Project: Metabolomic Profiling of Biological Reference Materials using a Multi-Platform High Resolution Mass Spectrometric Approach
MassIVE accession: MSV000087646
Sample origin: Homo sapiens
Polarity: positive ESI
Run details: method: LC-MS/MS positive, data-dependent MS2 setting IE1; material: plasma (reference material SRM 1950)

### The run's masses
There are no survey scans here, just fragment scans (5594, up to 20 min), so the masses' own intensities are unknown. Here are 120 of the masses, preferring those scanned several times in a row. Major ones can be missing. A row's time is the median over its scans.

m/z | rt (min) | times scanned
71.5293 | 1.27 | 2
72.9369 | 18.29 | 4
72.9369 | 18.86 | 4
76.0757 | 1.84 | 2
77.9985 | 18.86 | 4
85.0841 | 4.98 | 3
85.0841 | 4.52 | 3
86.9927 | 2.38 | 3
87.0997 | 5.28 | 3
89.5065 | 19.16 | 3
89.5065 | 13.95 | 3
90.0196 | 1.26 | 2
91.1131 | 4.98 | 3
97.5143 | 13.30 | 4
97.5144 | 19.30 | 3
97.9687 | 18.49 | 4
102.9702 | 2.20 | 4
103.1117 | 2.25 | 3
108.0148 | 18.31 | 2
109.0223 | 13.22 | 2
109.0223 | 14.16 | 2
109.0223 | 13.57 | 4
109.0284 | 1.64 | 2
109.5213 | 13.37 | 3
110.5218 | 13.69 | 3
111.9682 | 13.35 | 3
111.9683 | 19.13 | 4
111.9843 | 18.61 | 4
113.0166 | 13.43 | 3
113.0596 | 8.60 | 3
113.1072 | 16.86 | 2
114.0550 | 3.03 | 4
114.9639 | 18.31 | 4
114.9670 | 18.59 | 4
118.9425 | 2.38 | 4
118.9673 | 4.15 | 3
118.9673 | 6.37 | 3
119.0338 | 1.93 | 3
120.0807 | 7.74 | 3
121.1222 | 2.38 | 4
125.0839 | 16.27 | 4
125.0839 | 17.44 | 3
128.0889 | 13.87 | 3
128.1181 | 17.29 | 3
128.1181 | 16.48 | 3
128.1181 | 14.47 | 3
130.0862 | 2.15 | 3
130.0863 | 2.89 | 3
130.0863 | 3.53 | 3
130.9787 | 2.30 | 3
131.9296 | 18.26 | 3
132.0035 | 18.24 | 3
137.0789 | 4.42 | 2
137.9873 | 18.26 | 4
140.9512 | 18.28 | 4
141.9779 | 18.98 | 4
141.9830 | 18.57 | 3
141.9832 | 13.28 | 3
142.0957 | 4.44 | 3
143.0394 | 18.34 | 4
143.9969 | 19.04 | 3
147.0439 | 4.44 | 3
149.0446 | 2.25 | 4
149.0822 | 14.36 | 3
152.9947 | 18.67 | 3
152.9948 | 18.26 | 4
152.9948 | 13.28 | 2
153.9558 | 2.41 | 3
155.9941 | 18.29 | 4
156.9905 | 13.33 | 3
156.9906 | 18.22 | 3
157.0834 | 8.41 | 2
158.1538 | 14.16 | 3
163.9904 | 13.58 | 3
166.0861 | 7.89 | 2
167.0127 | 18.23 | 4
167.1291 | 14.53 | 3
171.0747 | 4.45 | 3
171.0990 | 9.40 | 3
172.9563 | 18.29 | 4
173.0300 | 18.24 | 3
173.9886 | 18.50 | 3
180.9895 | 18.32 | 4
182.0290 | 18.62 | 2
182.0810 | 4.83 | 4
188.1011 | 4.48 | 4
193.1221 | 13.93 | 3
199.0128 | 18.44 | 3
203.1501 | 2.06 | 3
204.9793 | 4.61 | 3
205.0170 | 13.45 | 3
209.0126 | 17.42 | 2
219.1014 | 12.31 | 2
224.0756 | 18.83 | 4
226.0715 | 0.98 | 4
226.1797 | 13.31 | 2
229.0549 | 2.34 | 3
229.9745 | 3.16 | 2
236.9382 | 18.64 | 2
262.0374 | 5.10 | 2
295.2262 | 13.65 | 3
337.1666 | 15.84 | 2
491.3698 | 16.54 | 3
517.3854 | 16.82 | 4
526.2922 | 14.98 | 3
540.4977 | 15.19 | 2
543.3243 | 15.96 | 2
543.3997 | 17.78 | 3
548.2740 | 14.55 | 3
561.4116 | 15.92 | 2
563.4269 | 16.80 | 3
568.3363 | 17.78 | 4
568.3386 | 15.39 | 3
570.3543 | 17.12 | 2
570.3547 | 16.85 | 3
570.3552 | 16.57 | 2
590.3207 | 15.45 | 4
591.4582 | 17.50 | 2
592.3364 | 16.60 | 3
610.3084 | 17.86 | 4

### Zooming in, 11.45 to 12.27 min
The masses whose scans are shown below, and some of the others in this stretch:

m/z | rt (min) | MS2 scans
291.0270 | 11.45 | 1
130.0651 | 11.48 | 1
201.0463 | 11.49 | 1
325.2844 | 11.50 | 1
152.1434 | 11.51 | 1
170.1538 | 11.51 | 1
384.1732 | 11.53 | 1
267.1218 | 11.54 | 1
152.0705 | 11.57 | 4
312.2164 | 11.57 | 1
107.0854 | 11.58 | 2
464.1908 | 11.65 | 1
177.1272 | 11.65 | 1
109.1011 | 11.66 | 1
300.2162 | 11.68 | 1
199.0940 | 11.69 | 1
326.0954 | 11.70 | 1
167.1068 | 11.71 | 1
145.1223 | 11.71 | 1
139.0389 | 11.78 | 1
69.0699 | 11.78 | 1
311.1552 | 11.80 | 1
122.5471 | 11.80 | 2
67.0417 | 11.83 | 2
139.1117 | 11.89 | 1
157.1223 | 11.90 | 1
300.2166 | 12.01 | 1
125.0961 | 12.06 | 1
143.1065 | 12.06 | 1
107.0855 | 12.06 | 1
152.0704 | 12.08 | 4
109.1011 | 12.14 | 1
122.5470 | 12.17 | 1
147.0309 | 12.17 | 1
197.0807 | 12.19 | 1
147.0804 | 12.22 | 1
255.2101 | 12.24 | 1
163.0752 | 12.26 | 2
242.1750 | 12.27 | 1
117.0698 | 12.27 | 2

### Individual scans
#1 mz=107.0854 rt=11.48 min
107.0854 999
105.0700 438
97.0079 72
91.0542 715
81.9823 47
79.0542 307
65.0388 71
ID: The ion is C8H11+. Confidence 1.00.
Fragment ions:
m/z 65.0388 C5H5+
m/z 79.0542 C6H7+
m/z 91.0542 C7H7+
m/z 107.0854 C8H11+ precursor

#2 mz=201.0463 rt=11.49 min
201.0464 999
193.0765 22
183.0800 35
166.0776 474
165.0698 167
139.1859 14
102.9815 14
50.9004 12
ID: The ion is C13H10Cl+. Confidence 1.00. Class: Benzene and substituted derivatives.
Fragment ions:
m/z 165.0698 C13H9+
m/z 166.0776 C13H10+•
m/z 201.0464 C13H10Cl+ precursor

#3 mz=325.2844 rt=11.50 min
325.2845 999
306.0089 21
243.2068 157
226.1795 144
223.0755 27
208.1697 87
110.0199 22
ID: The ion is C19H37N2O2+. Confidence 0.99.
Fragment ions:
m/z 208.1697 C13H22NO+
m/z 226.1795 C13H24NO2+
m/z 243.2068 C13H27N2O2+
m/z 325.2845 C19H37N2O2+ precursor

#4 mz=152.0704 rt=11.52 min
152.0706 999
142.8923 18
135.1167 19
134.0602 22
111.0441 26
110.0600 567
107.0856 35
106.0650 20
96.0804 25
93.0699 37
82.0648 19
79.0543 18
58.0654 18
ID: The ion is C8H10NO2+. Confidence 1.00.
Fragment ions:
m/z 93.0699 C7H9+
m/z 96.0804 C6H10N+
m/z 110.0600 C6H8NO+
m/z 111.0441 C6H7O2+
m/z 152.0706 C8H10NO2+ precursor

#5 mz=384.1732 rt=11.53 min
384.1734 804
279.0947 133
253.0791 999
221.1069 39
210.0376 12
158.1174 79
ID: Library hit: Quetiapine; C21H25N3O2S; [M+H]+; OCCOCCN1CCN(C2=Nc3ccccc3Sc3ccccc32)CC1.
Fragment ions:
m/z 158.1174 C8H16NO2+
m/z 210.0376 C13H8NS+ (*C1=Nc2ccccc2Sc2ccccc21)
m/z 221.1069 C15H13N2+
m/z 253.0791 C15H13N2S+
m/z 279.0947 C17H15N2S+
m/z 384.1734 C21H26N3O2S+ precursor

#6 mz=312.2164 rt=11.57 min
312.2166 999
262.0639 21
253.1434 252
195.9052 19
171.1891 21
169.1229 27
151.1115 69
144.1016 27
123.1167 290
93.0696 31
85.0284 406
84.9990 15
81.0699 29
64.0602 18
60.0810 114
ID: Fragments are those of a acylcarnitine. Mass fits CAR 10:2, C17H29NO4, as [M+H]+. Double-bond position and branching are not determined.
Fragment ions:
m/z 60.0810 C3H10N+
m/z 81.0699 C6H9+
m/z 85.0284 C4H5O2+
m/z 93.0696 C7H9+
m/z 123.1167 C9H15+
m/z 144.1016 C7H14NO2+
m/z 151.1115 C10H15O+
m/z 169.1229 C10H17O2+
m/z 253.1434 C14H21O4+
m/z 312.2166 C17H30NO4+ precursor

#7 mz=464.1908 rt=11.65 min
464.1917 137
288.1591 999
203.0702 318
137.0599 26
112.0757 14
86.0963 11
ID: Ion C23H30NO9+, likely [M+H]+ of C23H29NO9; structure open. Confidence 0.98. Class: Organooxygen compounds.
Fragment ions:
m/z 203.0702 C12H11O3+
m/z 288.1591 C17H22NO3+
m/z 464.1917 C23H30NO9+ precursor
Candidates for C23H29NO9 [M+H]+, with the chance of each:
21% COc1cc(C=CC=CC(=O)N2CCCCC2)ccc1OC1OC(C(=O)O)C(O)C(O)C1O (in silico)
3% COc1ccc(C=CC=CC(=O)N2CCCCC2)cc1OC1OC(C(=O)O)C(O)C(O)C1O (in silico)
76% none of these

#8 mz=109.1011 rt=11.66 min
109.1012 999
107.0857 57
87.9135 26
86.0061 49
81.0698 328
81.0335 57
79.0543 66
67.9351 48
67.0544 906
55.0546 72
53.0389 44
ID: The ion is C8H13+. Confidence 1.00.
Fragment ions:
m/z 53.0389 C4H5+
m/z 55.0546 C4H7+
m/z 67.0544 C5H7+
m/z 79.0543 C6H7+
m/z 81.0698 C6H9+
m/z 109.1012 C8H13+ precursor

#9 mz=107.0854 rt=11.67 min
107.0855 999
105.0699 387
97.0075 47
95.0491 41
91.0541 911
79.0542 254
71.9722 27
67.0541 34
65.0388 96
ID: The ion is C8H11+. Confidence 1.00.
Fragment ions:
m/z 65.0388 C5H5+
m/z 79.0542 C6H7+
m/z 91.0541 C7H7+
m/z 107.0855 C8H11+ precursor

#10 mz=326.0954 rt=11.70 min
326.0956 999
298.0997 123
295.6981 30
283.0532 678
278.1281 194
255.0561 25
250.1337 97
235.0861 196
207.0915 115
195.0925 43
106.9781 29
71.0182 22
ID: Tentative composition C17H16N3O2S+. Confidence 0.80.
Fragment ions:
m/z 195.0925 C13H11N2+
m/z 207.0915 C14H11N2+
m/z 235.0861 C15H11N2O+
m/z 250.1337 C16H16N3+
m/z 278.1281 C17H16N3O+
m/z 283.0532 C15H11N2O2S+
m/z 298.0997 C16H16N3OS+
m/z 326.0956 C17H16N3O2S+ precursor

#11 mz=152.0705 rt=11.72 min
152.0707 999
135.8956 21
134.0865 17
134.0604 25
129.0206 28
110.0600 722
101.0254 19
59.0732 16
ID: The ion is C8H10NO2+. Confidence 1.00.
Fragment ions:
m/z 110.0600 C6H8NO+
m/z 152.0707 C8H10NO2+ precursor

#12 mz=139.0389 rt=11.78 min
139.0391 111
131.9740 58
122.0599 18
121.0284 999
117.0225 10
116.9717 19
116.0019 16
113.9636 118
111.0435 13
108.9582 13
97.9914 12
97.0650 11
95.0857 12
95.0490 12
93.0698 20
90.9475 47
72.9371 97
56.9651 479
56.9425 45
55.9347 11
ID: Ion C7H7O3+, likely [M+H]+ of C7H6O3; structure open. Confidence 0.95.
Fragment ions:
m/z 121.0284 C7H5O2+
m/z 139.0391 C7H7O3+ precursor
Candidates for C7H6O3 [M+H]+, with the chance of each:
30% Salicylic acid, O=C(O)c1ccccc1O
4% 4-(hydroxymethyl)cyclohexa-3,5-diene-1,2-dione, O=C1C=CC(CO)=CC1=O
3% 2,3-Dihydroxybenzaldehyde, O=Cc1cccc(O)c1O
3% 2-pyran-4-ylideneacetic acid, O=C(O)C=C1C=COC=C1
60% none of these

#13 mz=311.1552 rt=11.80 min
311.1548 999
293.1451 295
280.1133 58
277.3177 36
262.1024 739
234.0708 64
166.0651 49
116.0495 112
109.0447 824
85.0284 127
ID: Best structure, with high confidence: N-desmethyl-citalopram, CNCCCC1(c2ccc(F)cc2)OCc2cc(C#N)ccc21 (C19H19FN2O, [M+H]+). Confidence 0.95. Class: Benzene and substituted derivatives.
Fragment ions:
m/z 109.0447 C7H6F+ fluorobenzyl
m/z 116.0495 C8H6N+
m/z 166.0651 C12H8N+
m/z 234.0708 C16H9FN+
m/z 262.1024 C18H13FN+
m/z 280.1133 C18H15FNO+
m/z 293.1451 C19H18FN2+
m/z 311.1548 C19H20FN2O+ precursor
Candidates for C19H19FN2O [M+H]+, with the chance of each:
95% N-desmethyl-citalopram, CNCCCC1(c2ccc(F)cc2)OCc2cc(C#N)ccc21
5% none of these

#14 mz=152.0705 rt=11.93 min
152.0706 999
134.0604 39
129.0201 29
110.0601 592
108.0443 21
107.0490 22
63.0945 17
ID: The ion is C8H10NO2+. Confidence 1.00.
Fragment ions:
m/z 110.0601 C6H8NO+
m/z 134.0604 C8H8NO+
m/z 152.0706 C8H10NO2+ precursor

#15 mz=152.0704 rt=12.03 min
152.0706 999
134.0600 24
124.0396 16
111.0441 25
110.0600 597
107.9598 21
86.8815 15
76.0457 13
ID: The ion is C8H10NO2+. Confidence 1.00.
Fragment ions:
m/z 110.0600 C6H8NO+
m/z 111.0441 C6H7O2+
m/z 152.0706 C8H10NO2+ precursor

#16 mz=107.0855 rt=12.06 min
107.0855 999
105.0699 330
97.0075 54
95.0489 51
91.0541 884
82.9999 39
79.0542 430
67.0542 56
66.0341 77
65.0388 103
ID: The ion is C8H11+. Confidence 1.00.
Fragment ions:
m/z 65.0388 C5H5+
m/z 67.0542 C5H7+
m/z 79.0542 C6H7+
m/z 91.0541 C7H7+
m/z 107.0855 C8H11+ precursor

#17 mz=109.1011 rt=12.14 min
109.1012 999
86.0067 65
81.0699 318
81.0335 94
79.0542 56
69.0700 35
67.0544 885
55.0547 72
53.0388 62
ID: The ion is C8H13+. Confidence 1.00.
Fragment ions:
m/z 53.0388 C4H5+
m/z 55.0547 C4H7+
m/z 67.0544 C5H7+
m/z 79.0542 C6H7+
m/z 81.0699 C6H9+
m/z 109.1012 C8H13+ precursor

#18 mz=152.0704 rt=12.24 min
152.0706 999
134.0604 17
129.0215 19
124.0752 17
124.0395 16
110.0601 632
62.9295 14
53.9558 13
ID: The ion is C8H10NO2+. Confidence 1.00.
Fragment ions:
m/z 110.0601 C6H8NO+
m/z 152.0706 C8H10NO2+ precursor

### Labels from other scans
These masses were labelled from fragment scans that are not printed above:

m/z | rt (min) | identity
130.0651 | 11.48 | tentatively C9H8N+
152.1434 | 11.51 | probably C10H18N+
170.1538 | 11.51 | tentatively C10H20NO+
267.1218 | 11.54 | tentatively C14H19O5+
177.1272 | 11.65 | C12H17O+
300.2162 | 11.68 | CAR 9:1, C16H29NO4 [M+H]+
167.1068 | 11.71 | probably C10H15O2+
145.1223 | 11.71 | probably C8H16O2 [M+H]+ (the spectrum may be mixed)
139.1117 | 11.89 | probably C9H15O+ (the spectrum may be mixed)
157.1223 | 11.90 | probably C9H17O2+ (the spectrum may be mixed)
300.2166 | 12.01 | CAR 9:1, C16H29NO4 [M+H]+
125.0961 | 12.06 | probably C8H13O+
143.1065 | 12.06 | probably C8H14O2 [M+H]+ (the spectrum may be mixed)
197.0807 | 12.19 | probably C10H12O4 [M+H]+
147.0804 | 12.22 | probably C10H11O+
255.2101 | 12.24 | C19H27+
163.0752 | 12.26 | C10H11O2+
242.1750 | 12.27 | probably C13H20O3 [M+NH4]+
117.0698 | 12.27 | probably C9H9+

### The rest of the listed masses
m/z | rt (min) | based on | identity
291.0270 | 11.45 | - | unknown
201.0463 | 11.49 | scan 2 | C13H10Cl+
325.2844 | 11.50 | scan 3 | C19H37N2O2+
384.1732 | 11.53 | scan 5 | putatively Quetiapine, C21H25N3O2S [M+H]+
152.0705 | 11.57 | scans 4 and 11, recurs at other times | C8H10NO2+ (perhaps background, or a peak's tail)
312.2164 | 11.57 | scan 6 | CAR 10:2, C17H29NO4 [M+H]+
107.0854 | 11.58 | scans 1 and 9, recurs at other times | C8H11+ (perhaps background, or a peak's tail)
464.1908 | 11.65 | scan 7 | probably C23H29NO9 [M+H]+
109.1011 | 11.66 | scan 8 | C8H13+
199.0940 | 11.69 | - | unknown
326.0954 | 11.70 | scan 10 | tentatively C17H16N3O2S+
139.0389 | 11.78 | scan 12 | probably C7H6O3 [M+H]+
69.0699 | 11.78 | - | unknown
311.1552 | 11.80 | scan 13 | N-desmethyl-citalopram, C19H19FN2O [M+H]+
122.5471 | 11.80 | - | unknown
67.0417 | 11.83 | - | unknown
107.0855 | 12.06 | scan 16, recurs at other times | C8H11+ (perhaps background, or a peak's tail)
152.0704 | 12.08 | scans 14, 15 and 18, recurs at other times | C8H10NO2+ (perhaps background, or a peak's tail)
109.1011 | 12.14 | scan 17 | C8H13+
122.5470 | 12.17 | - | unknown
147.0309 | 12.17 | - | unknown